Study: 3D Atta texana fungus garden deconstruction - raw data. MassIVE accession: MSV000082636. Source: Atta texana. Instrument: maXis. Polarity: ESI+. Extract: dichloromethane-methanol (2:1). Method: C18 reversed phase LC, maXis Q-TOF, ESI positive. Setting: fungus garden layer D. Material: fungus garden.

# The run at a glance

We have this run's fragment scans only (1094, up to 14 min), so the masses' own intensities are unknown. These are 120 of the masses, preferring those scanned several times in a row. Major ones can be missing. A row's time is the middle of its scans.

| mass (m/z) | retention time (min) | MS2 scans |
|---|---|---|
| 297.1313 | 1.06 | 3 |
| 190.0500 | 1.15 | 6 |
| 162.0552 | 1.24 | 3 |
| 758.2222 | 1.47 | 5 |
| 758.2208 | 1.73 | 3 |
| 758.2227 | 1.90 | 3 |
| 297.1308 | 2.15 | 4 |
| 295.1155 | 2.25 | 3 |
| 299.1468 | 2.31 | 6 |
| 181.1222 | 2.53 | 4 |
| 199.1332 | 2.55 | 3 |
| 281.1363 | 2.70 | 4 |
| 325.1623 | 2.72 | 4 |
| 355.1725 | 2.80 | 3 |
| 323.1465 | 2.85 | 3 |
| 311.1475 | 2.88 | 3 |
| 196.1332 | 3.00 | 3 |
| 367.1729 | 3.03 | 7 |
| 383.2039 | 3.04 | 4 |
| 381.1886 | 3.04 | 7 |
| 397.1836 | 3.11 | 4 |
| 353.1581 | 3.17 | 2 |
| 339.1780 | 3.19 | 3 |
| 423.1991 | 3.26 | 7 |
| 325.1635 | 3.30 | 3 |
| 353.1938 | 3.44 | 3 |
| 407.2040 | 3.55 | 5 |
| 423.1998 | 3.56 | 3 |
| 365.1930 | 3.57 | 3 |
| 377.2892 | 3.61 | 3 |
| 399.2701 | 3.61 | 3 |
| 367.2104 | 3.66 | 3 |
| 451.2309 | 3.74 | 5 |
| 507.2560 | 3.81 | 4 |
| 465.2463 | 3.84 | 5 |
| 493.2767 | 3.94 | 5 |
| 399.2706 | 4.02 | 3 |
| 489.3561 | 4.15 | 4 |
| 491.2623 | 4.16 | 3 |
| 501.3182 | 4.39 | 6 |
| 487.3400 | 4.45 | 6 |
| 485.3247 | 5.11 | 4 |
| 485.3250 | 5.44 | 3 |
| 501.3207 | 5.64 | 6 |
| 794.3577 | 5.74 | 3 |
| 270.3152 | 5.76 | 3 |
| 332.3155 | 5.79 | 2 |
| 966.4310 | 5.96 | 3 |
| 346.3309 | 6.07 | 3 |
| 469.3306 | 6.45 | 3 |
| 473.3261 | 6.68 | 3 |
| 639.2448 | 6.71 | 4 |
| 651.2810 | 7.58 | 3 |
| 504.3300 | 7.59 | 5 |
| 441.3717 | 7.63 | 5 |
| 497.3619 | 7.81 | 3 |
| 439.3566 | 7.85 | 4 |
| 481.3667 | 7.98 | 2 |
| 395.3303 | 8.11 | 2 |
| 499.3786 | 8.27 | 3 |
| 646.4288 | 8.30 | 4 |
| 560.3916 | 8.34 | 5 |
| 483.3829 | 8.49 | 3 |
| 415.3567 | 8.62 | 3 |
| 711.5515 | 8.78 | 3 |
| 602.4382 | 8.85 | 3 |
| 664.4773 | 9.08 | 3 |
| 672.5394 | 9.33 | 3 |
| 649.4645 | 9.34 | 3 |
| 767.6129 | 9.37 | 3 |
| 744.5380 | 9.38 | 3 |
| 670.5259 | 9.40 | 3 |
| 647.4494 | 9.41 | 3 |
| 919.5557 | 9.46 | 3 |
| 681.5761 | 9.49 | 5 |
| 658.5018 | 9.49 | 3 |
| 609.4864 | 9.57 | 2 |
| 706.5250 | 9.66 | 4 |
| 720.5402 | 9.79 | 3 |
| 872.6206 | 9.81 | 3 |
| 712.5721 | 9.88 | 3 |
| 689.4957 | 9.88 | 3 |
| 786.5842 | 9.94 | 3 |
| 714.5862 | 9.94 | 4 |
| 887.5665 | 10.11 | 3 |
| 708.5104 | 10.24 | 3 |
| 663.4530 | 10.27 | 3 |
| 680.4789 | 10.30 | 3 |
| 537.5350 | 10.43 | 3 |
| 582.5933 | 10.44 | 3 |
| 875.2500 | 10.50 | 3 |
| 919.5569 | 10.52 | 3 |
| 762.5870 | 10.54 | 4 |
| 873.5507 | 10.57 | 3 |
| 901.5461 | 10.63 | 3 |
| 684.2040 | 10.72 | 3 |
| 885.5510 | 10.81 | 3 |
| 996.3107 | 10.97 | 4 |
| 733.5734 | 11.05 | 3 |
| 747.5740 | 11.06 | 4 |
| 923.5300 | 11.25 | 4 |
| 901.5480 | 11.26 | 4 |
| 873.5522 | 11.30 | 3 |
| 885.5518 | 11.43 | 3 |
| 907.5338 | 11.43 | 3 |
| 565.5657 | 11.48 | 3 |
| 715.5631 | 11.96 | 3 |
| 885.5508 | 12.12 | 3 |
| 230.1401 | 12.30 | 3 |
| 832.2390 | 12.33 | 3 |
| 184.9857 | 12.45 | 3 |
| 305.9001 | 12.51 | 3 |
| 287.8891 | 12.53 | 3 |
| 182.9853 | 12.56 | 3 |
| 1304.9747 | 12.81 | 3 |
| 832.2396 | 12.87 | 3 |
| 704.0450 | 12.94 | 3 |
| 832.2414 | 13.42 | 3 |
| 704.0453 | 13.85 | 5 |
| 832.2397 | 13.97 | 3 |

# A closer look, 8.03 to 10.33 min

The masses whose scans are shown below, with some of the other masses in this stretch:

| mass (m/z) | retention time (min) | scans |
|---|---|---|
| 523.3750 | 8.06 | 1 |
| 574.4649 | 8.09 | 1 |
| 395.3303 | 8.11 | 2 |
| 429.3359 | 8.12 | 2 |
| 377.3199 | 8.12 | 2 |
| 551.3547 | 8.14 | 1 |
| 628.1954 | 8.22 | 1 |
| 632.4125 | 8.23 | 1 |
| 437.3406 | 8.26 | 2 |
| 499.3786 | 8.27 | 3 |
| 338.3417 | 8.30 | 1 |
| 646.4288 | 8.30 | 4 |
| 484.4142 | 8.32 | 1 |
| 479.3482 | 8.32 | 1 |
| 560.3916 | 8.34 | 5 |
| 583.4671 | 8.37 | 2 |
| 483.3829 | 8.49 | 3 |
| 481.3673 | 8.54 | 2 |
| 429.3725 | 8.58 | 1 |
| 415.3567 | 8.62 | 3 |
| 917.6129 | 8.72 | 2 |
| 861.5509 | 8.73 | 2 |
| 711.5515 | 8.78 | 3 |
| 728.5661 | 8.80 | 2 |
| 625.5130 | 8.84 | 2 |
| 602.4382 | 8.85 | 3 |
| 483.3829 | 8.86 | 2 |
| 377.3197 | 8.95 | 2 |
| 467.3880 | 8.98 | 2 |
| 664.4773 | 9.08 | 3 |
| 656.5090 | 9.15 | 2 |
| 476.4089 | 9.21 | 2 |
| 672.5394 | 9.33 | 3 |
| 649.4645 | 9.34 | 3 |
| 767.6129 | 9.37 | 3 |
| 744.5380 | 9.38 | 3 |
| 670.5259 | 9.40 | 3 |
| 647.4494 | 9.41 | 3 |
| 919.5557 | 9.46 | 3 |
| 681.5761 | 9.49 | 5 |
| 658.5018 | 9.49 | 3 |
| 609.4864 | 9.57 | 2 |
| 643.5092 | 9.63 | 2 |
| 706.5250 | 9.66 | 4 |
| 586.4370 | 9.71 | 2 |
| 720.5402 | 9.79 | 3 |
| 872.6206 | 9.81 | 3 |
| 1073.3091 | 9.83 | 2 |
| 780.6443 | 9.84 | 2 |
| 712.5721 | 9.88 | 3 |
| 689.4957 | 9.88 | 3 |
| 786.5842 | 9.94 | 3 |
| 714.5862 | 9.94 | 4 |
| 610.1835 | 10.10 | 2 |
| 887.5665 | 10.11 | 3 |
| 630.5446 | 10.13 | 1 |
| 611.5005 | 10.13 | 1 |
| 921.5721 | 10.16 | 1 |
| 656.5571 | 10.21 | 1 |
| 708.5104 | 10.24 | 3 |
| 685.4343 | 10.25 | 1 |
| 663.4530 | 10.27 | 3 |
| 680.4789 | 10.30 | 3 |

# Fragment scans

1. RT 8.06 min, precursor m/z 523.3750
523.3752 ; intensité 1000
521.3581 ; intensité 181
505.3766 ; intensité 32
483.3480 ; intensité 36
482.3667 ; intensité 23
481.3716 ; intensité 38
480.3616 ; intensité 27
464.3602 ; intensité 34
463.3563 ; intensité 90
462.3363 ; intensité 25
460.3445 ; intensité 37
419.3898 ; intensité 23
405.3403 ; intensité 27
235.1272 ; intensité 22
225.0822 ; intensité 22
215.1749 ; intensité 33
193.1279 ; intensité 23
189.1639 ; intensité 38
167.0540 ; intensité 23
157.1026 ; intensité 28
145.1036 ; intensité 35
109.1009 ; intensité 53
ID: Best ion formula, uncertain: C32H52NaO4+.

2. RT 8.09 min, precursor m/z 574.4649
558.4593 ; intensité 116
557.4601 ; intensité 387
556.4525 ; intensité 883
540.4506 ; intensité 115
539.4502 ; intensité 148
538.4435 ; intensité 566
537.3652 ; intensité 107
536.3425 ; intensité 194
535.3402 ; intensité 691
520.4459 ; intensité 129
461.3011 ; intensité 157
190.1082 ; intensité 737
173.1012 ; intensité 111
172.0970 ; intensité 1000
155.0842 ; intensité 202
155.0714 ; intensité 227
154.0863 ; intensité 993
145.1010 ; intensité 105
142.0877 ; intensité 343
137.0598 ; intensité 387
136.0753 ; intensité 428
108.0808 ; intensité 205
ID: Precursor loses 2 H2O to 538.4435. Low-mass fragments fit 172.0970 C8H14NO3+, 154.0863 C8H12NO2+, 145.1010 C11H13+, 108.0808 C7H10N+.

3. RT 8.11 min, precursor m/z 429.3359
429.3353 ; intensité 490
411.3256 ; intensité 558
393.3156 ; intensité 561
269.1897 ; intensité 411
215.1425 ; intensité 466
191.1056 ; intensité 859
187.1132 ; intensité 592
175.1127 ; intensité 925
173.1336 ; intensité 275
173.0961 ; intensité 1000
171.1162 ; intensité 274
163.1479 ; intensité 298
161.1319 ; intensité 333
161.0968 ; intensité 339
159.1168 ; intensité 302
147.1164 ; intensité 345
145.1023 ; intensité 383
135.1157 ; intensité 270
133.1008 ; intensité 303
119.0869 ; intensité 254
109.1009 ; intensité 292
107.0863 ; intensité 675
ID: Ion C28H45O3+, likely [M+H]+ of C28H44O3; structure open. Likely class: Steroids and steroid derivatives.
Fragment ions: 429.3353 C28H45O3+ (precursor); 411.3256 C28H43O2+ (H2O lost); 393.3156 C28H41O+ (2 H2O lost); 269.1897 C19H25O+ (C9H20O2 lost); 215.1425 C15H19O+; 191.1056 C12H15O2+; 173.0961 C12H13O+; 171.1162 C13H15+; 163.1479 C12H19+; 161.1319 C12H17+; 161.0968 C11H13O+; 159.1168 C12H15+; 147.1164 C11H15+; 135.1157 C10H15+; 133.1008 C10H13+; 109.1009 C8H13+; 107.0863 C8H11+
Possible structures for C28H44O3 [M+H]+ (probability): Ergosterol peroxide, CC(C)C(C)C=CC(C)C1CCC2C1(C)CCC1C23C=CC2(CC(O)CCC12C)OO3: 30%; CC(C)CC=CC(C)C1CCC2C1(C)CCC1C23C=CC2(CC(C)(O)CCC12C)OO3: 9%; CC(C)C(C)C=CC(C)C1CCC2(C)C1CCC1C3(C)CCC(O)CC34C=CC12OO4: 4%; none of these: 57%

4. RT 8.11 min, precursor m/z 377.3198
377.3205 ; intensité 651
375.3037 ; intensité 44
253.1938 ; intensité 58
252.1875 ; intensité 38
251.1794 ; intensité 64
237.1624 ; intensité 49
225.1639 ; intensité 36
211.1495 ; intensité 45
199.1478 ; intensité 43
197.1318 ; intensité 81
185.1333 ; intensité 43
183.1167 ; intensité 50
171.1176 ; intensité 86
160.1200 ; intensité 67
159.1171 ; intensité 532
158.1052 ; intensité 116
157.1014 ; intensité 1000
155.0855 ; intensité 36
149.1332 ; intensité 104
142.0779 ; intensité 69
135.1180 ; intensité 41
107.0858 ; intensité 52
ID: Best ion formula, uncertain: C28H41+.
Fragment ions: 377.3205 C28H41+ (precursor); 253.1938 C19H25+ (C9H16 lost); 251.1794 C19H23+ (C9H18 lost); 237.1624 C18H21+ (C10H20 lost); 199.1478 C15H19+ (C13H22 lost); 197.1318 C15H17+ (C13H24 lost); 183.1167 C14H15+ (C14H26 lost); 171.1176 C13H15+; 159.1171 C12H15+; 157.1014 C12H13+; 149.1332 C11H17+; 107.0858 C8H11+

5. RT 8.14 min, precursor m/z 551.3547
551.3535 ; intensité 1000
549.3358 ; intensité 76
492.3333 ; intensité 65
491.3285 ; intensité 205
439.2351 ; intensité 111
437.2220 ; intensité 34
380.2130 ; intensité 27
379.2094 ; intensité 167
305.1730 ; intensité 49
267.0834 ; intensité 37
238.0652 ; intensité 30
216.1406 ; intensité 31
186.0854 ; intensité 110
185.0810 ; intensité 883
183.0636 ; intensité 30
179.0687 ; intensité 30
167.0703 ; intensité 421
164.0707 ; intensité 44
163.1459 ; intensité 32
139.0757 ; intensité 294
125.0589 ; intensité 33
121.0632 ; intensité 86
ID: Ion C29H52NaO8+, likely [M+Na]+ of C29H52O8; structure open.
Fragment ions: 551.3535 C29H52NaO8+ (precursor); 379.2094 C19H32NaO6+ (C10H20O2 lost); 305.1730 C16H26NaO4+; 267.0834 C11H16NaO6+; 185.0810 C9H13O4+; 167.0703 C9H11O3+; 139.0757 C8H11O2+; 121.0632 C6H10NaO+

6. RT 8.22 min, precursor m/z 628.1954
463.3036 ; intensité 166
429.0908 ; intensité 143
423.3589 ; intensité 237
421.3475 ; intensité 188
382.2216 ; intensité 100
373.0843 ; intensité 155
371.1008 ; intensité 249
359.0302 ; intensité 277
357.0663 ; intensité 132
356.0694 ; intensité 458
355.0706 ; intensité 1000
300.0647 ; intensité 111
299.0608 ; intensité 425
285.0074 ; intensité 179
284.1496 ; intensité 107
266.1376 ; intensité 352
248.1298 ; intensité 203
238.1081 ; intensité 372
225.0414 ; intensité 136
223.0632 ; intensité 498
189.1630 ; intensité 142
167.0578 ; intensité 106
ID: Likely siloxane background ion.

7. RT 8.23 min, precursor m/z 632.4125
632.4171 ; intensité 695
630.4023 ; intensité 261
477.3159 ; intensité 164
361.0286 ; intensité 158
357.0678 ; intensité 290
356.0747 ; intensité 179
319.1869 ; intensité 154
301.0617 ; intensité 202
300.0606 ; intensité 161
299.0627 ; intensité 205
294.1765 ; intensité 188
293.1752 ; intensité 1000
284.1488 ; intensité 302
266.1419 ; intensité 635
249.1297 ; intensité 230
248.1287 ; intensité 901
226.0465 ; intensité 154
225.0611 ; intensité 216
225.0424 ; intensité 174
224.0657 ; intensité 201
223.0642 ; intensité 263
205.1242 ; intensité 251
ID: Best ion formula, uncertain: C36H58NO8+. This scan alone may not settle the call.

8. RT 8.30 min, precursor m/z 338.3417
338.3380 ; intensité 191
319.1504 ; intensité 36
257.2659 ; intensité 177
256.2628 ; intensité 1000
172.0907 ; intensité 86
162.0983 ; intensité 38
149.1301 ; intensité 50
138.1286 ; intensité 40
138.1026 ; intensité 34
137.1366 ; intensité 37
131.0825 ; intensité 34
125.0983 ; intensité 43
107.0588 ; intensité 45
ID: Best ion formula, uncertain: C22H44NO+.
Fragment ions: 338.3380 C22H44NO+ (precursor); 256.2628 C16H34NO+ (C6H10 lost)
Possible structures for C22H43NO [M+H]+ (probability): N-cyclohexylhexadecanamide, CCCCCCCCCCCCCCCC(=O)NC1CCCCC1: 26%; none of these: 74%

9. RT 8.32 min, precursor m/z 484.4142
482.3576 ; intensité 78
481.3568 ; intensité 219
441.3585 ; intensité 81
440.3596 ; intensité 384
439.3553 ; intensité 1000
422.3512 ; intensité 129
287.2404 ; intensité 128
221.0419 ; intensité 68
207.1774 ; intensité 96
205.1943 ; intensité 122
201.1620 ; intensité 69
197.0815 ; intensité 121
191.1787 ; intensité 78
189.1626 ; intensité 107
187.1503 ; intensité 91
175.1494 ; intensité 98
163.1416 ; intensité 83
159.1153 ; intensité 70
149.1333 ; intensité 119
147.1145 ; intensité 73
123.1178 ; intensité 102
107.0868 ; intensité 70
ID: Best ion formula, uncertain: C32H54NO2+.
Fragment ions: 439.3553 C30H47O2+ (C2H7N lost); 205.1943 C15H25+; 191.1787 C14H23+; 149.1333 C11H17+
Possible structures (probability): C=C(C)C1CCC=C2CCC3(C)C(CCC4C5(C)CCC(OC(C)=O)C(C)(C)C5CCC43C)C21 as [M+NH4]+: 20%; C=C(C)C1CCC2(COC(C)=O)CCC3(C)C(CCC4C5(C)CCC(N)C(C)(C)C5CCC43C)C12 as [M+H]+: 9%; C=C1CCC2(C)CCC3(C)C(=CCC4C5(C)CCC(OC(C)=O)C(C)(C)C5CCC43C)C2C1C as [M+NH4]+: 3%; none of these: 68%

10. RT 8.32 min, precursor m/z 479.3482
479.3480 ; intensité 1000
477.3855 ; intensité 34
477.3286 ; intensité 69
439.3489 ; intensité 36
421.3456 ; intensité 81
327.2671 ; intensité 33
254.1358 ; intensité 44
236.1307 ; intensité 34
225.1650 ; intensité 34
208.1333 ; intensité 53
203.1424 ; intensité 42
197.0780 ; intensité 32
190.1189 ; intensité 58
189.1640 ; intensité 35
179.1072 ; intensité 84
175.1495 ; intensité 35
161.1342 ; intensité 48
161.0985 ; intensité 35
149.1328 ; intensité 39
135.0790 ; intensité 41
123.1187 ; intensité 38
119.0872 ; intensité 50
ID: Best ion formula, uncertain: C30H48NaO3+.

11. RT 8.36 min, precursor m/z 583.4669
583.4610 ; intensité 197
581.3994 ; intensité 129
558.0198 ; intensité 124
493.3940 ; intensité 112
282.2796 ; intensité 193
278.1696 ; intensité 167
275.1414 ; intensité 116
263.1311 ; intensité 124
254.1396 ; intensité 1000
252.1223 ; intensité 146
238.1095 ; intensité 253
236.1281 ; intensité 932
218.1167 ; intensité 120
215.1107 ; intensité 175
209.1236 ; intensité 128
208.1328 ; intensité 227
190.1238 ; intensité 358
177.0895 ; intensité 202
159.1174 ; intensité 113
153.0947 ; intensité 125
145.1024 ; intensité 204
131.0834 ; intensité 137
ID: Low-mass fragments fit 159.1174 C12H15+.

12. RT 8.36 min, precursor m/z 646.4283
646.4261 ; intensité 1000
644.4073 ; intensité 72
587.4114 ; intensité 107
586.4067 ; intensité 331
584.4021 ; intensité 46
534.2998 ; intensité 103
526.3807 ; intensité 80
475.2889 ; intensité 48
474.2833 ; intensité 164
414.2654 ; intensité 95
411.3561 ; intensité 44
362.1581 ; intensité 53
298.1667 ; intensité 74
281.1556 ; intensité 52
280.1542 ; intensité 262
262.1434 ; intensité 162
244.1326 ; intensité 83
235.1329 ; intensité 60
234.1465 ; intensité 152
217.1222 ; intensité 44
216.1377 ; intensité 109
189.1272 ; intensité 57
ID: Best ion formula, uncertain: C35H61NNaO8+.
Fragment ions: 646.4261 C35H61NNaO8+ (precursor); 586.4067 C33H57NNaO6+ (C2H4O2 lost); 584.4021 C34H57NaO6+•; 474.2833 C25H41NNaO6+ (C10H20O2 lost); 362.1581 C17H25NNaO6+; 280.1542 C15H22NO4+; 262.1434 C15H20NO3+; 244.1326 C15H18NO2+; 235.1329 C14H19O3+; 234.1465 C12H21NNaO2+; 217.1222 C14H17O2+; 216.1377 C14H18NO+; 189.1272 C13H17O+

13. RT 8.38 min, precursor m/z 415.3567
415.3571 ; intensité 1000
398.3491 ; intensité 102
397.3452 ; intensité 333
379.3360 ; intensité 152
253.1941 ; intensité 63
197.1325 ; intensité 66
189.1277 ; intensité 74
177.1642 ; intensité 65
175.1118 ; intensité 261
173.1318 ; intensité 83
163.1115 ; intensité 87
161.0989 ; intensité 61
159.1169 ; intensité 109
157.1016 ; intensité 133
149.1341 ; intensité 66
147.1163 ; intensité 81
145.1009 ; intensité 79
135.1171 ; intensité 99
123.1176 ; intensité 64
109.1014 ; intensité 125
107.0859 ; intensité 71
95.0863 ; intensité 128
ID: Ion C28H47O2+, likely [M+H]+ of C28H46O2; structure open. Likely class: Steroids and steroid derivatives.
Fragment ions: 415.3571 C28H47O2+ (precursor); 397.3452 C28H45O+ (H2O lost); 379.3360 C28H43+ (2 H2O lost); 197.1325 C15H17+; 189.1277 C13H17O+; 177.1642 C13H21+; 175.1118 C12H15O+; 173.1318 C13H17+; 163.1115 C11H15O+; 159.1169 C12H15+; 157.1016 C12H13+; 147.1163 C11H15+; 145.1009 C11H13+; 135.1171 C10H15+; 123.1176 C9H15+; 109.1014 C8H13+; 107.0859 C8H11+; 95.0863 C7H11+
Possible structures for C28H46O2 [M+H]+ (probability): CC(C)C(C)CCC(C)C1CCC2C3C(C=O)=C4CC(O)CCC4(C)C3CCC12C: 17%; 7-Ketocampesterol, CC(C)C(C)CCC(C)C1CCC2C3C(=O)C=C4CC(O)CCC4(C)C3CCC12C: 12%; CCC(CCCC1CCC2C3C(=O)C=C4CC(O)CCC4(C)C3CCC12C)C(C)C: 3%; none of these: 68%

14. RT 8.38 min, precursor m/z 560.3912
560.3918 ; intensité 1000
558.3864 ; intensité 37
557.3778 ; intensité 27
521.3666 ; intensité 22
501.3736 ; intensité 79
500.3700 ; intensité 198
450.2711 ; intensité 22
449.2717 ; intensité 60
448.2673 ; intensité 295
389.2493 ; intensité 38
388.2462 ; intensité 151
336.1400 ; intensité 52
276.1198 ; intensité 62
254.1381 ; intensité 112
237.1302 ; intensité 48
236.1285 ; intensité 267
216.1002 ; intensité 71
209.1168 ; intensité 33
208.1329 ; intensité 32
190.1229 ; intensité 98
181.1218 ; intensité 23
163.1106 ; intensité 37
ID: Ion C31H55NNaO6+, likely [M+Na]+ of C31H55NO6; structure open.
Fragment ions: 500.3700 C29H51NNaO4+ (C2H4O2 lost); 448.2673 C23H39NNaO6+ (C8H16 lost); 388.2462 C21H35NNaO4+ (C10H20O2 lost); 336.1400 C15H23NNaO6+; 276.1198 C13H19NNaO4+; 254.1381 C13H20NO4+; 236.1285 C13H18NO3+; 216.1002 C11H15NNaO2+; 209.1168 C12H17O3+; 208.1329 C12H18NO2+; 190.1229 C12H16NO+; 181.1218 C11H17O2+; 163.1106 C11H15O+

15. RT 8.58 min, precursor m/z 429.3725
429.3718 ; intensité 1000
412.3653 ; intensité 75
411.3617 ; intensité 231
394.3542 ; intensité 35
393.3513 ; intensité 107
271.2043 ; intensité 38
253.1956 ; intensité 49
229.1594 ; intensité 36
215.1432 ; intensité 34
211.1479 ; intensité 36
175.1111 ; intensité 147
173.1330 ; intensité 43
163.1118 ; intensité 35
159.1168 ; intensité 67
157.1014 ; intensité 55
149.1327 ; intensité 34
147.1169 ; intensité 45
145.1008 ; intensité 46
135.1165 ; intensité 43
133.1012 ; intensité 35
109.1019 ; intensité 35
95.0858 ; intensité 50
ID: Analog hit: 7-Oxocholesterol | CC(C)CCCC(C)C1CCC2C3C(=O)C=C4CC(O)CCC4(C)C3CCC12C | [M+H]+ | delta +28.0313 | +C2H4. (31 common, 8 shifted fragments) So [M+H]+ of C29H48O2. The formula is firmer than the structure.
Fragment ions: 429.3718 C29H49O2+ (precursor); 411.3617 C29H47O+ (H2O lost); 393.3513 C29H45+ (2 H2O lost); 271.2043 C19H27O+ (C10H22O lost); 229.1594 C16H21O+; 215.1432 C15H19O+; 211.1479 C16H19+; 175.1111 C12H15O+; 173.1330 C13H17+; 163.1118 C11H15O+; 159.1168 C12H15+; 157.1014 C12H13+; 149.1327 C11H17+; 147.1169 C11H15+; 145.1008 C11H13+; 135.1165 C10H15+; 133.1012 C10H13+; 109.1019 C8H13+; 95.0858 C7H11+

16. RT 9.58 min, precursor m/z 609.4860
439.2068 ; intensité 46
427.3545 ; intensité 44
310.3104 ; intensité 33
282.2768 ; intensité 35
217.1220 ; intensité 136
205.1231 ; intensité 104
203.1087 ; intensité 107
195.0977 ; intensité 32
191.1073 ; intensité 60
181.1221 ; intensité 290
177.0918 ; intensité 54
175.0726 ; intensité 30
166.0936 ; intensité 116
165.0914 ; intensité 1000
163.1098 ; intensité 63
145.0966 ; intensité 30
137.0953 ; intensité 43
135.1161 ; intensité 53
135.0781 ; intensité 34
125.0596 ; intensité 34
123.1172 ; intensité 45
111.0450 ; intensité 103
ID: The ion is C40H65O4+.
Fragment ions: 427.3545 C29H47O2+ (C11H18O2 lost); 217.1220 C14H17O2+; 205.1231 C13H17O2+; 191.1073 C12H15O2+; 181.1221 C11H17O2+; 177.0918 C11H13O2+; 165.0914 C10H13O2+; 137.0953 C9H13O+; 135.1161 C10H15+; 123.1172 C9H15+

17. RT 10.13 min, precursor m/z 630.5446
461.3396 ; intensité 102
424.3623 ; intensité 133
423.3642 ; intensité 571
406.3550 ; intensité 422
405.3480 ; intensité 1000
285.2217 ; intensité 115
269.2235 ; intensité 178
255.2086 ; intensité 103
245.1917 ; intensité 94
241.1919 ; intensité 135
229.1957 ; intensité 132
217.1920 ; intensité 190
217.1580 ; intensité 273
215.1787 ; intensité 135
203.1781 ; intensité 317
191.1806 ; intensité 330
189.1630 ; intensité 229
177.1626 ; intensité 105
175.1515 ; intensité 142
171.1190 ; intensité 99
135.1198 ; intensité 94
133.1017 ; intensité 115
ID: Best ion formula, uncertain: C40H72NO4+. This scan alone may not settle the call. Some main peaks are unassigned, so the spectrum may be mixed.

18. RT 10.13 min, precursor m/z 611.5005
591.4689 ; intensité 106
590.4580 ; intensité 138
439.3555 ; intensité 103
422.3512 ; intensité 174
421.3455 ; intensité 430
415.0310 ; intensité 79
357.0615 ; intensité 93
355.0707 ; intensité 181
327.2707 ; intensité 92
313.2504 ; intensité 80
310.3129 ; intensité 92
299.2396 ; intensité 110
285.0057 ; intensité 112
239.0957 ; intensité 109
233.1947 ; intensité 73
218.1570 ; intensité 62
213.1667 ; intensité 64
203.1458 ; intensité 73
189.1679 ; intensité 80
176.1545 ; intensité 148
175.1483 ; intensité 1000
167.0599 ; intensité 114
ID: Best ion formula, uncertain: C40H67O4+.
Fragment ions: 439.3555 C30H47O2+ (C10H20O2 lost); 421.3455 C30H45O+ (C10H22O3 lost); 175.1483 C13H19+

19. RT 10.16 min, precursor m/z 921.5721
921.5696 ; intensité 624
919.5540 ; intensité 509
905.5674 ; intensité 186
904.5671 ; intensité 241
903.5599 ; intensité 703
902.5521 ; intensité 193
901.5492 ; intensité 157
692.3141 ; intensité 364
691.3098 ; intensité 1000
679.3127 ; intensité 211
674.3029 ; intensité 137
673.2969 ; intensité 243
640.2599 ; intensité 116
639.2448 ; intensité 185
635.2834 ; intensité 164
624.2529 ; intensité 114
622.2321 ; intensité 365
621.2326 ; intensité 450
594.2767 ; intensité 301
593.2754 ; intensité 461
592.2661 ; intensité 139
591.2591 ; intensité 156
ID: Best ion formula, uncertain: C55H77N4O8+. This ion alone may not settle the call.
Fragment ions: 921.5696 C55H77N4O8+ (precursor); 904.5671 C55H76N4O7+•; 903.5599 C55H75N4O7+ (H2O lost); 902.5521 C55H74N4O7+•; 691.3098 C42H45NO8+•; 679.3127 C39H43N4O7+; 639.2448 C35H35N4O8+; 635.2834 C37H39N4O6+; 622.2321 C36H34N2O8+•; 621.2326 C37H35NO8+•; 593.2754 C35H37N4O5+; 591.2591 C35H35N4O5+

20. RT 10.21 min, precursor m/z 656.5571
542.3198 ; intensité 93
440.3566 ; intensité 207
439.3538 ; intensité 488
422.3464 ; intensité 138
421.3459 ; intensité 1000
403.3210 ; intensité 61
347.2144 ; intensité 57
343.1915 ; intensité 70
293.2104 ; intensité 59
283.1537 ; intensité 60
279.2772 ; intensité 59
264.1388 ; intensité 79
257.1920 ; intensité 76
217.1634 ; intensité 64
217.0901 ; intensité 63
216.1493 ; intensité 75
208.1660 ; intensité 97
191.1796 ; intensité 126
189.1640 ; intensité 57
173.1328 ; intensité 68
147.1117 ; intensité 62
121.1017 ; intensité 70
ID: Best ion formula, uncertain: C42H74NO4+. This scan alone may not settle the call. Some main peaks are unassigned, so the spectrum may be mixed.

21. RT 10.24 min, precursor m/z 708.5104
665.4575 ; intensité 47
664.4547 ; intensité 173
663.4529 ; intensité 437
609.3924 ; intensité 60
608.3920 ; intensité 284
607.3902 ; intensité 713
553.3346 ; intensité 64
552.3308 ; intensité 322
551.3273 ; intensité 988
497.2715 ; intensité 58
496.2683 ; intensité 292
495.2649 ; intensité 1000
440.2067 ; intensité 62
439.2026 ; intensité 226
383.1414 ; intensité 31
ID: Precursor loses C2H7N to 663.4529. Candidate ion formulas, none certain: C37H76NO7P2+, score 0.09.

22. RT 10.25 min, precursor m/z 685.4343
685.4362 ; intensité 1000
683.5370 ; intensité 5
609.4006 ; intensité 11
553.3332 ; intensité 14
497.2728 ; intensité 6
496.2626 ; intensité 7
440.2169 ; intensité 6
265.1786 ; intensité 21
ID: Best ion formula, uncertain: C42H63NaO4P+. This ion alone may not settle the call.

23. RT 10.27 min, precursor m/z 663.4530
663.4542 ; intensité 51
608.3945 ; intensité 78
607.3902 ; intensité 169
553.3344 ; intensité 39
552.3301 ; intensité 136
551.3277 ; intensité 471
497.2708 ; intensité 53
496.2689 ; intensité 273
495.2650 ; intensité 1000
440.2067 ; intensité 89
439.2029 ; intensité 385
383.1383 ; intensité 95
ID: Putatively Tris(2,4-di-tert-butylphenyl)phosphate (C42H63O4P, [M+H]+): CC(C)(C)c1ccc(OP(=O)(Oc2ccc(C(C)(C)C)cc2C(C)(C)C)Oc2ccc(C(C)(C)C)cc2C(C)(C)C)c(C(C)(C)C)c1. (Organic acids and derivatives > Organic phosphoric acids and derivatives).
Fragment ions: 663.4542 C42H64O4P+ (precursor); 607.3902 C38H56O4P+ (C4H8 lost); 551.3277 C34H48O4P+ (C8H16 lost); 495.2650 C30H40O4P+ (C12H24 lost); 439.2029 C26H32O4P+; 383.1383 C22H24O4P+

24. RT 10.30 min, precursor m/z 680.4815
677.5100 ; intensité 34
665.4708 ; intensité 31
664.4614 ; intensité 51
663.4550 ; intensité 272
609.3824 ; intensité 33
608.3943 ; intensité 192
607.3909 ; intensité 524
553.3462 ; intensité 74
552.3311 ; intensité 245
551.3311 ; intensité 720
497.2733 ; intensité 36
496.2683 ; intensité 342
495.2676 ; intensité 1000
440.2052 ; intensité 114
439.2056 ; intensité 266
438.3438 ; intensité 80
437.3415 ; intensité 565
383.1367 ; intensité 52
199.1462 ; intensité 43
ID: Elutes with scan 23, and the two masses fit one molecule, C42H63O4P, as [M+H]+ there and [M+NH4]+ here. Likely Tris(2,4-di-tert-butylphenyl)phosphate, CC(C)(C)c1ccc(OP(=O)(Oc2ccc(C(C)(C)C)cc2C(C)(C)C)Oc2ccc(C(C)(C)C)cc2C(C)(C)C)c(C(C)(C)C)c1 (C42H63O4P, [M+NH4]+).

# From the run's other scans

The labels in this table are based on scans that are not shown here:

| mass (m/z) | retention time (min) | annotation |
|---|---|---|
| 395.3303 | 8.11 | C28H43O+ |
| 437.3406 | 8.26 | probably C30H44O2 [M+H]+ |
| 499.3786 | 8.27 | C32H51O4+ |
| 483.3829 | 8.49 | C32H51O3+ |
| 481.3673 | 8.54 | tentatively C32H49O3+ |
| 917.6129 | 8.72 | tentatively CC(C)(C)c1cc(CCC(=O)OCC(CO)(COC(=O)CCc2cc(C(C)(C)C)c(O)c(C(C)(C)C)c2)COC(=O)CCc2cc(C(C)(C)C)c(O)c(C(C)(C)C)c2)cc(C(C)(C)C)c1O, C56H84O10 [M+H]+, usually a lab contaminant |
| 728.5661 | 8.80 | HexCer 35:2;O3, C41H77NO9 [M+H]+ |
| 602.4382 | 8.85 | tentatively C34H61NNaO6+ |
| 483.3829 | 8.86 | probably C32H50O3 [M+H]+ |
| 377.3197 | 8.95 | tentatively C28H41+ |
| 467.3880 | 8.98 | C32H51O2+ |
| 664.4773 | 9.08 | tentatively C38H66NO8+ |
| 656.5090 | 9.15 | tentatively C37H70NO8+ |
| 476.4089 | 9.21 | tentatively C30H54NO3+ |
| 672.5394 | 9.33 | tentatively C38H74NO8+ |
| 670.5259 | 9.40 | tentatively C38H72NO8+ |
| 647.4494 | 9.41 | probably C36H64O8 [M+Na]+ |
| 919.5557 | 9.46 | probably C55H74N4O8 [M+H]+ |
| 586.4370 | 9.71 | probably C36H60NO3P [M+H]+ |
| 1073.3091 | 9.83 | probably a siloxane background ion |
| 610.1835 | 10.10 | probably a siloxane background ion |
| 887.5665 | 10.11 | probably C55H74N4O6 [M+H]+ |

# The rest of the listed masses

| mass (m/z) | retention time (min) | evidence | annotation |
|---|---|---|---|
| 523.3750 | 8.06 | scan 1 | tentatively C32H52NaO4+ |
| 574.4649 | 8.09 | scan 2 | no label |
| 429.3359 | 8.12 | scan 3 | probably C28H44O3 [M+H]+ |
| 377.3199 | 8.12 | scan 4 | tentatively C28H41+ |
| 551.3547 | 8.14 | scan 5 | probably C29H52O8 [M+Na]+ |
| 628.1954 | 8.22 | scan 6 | probably a siloxane background ion |
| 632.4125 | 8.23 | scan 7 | tentatively C36H58NO8+ |
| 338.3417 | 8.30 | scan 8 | tentatively C22H44NO+ |
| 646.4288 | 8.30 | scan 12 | tentatively C35H61NNaO8+ |
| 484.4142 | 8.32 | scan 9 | tentatively C32H54NO2+ |
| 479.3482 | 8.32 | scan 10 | tentatively C30H48NaO3+ |
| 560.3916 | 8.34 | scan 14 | probably C31H55NO6 [M+Na]+ |
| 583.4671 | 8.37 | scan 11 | no label |
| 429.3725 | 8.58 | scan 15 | probably C29H48O2 [M+H]+ |
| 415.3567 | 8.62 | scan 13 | probably C28H46O2 [M+H]+ |
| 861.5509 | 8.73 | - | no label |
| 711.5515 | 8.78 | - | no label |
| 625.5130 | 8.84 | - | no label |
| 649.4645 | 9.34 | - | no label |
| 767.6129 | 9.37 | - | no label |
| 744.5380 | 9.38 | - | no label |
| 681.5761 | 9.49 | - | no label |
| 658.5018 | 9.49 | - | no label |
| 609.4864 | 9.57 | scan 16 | C40H65O4+ |
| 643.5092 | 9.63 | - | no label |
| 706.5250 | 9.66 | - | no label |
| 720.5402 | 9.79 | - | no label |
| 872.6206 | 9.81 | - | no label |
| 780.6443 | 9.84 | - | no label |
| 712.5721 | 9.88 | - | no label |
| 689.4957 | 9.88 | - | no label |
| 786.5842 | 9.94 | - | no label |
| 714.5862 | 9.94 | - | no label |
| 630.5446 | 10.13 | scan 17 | tentatively C40H72NO4+ (the spectrum may be mixed) |
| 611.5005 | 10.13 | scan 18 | tentatively C40H67O4+ |
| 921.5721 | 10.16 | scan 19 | tentatively C55H77N4O8+ |
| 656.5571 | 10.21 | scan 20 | tentatively C42H74NO4+ (the spectrum may be mixed) |
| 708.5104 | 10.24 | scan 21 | no label |
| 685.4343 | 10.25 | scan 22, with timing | probably [M+Na]+ of the molecule that gives 663.4530 (putatively Tris(2,4-di-tert-butylphenyl)phosphate), usually a lab contaminant |
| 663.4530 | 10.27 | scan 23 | putatively Tris(2,4-di-tert-butylphenyl)phosphate, C42H63O4P [M+H]+, usually a lab contaminant |
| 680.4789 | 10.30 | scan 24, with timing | probably [M+NH4]+ of the molecule that gives 663.4530 (putatively Tris(2,4-di-tert-butylphenyl)phosphate), usually a lab contaminant |

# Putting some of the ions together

- At 10.27 min, 3 masses probably come from one molecule, putatively Tris(2,4-di-tert-butylphenyl)phosphate (C42H63O4P), usually a lab contaminant: 663.4530 [M+H]+, 685.4343 [M+Na]+ and 680.4789 [M+NH4]+.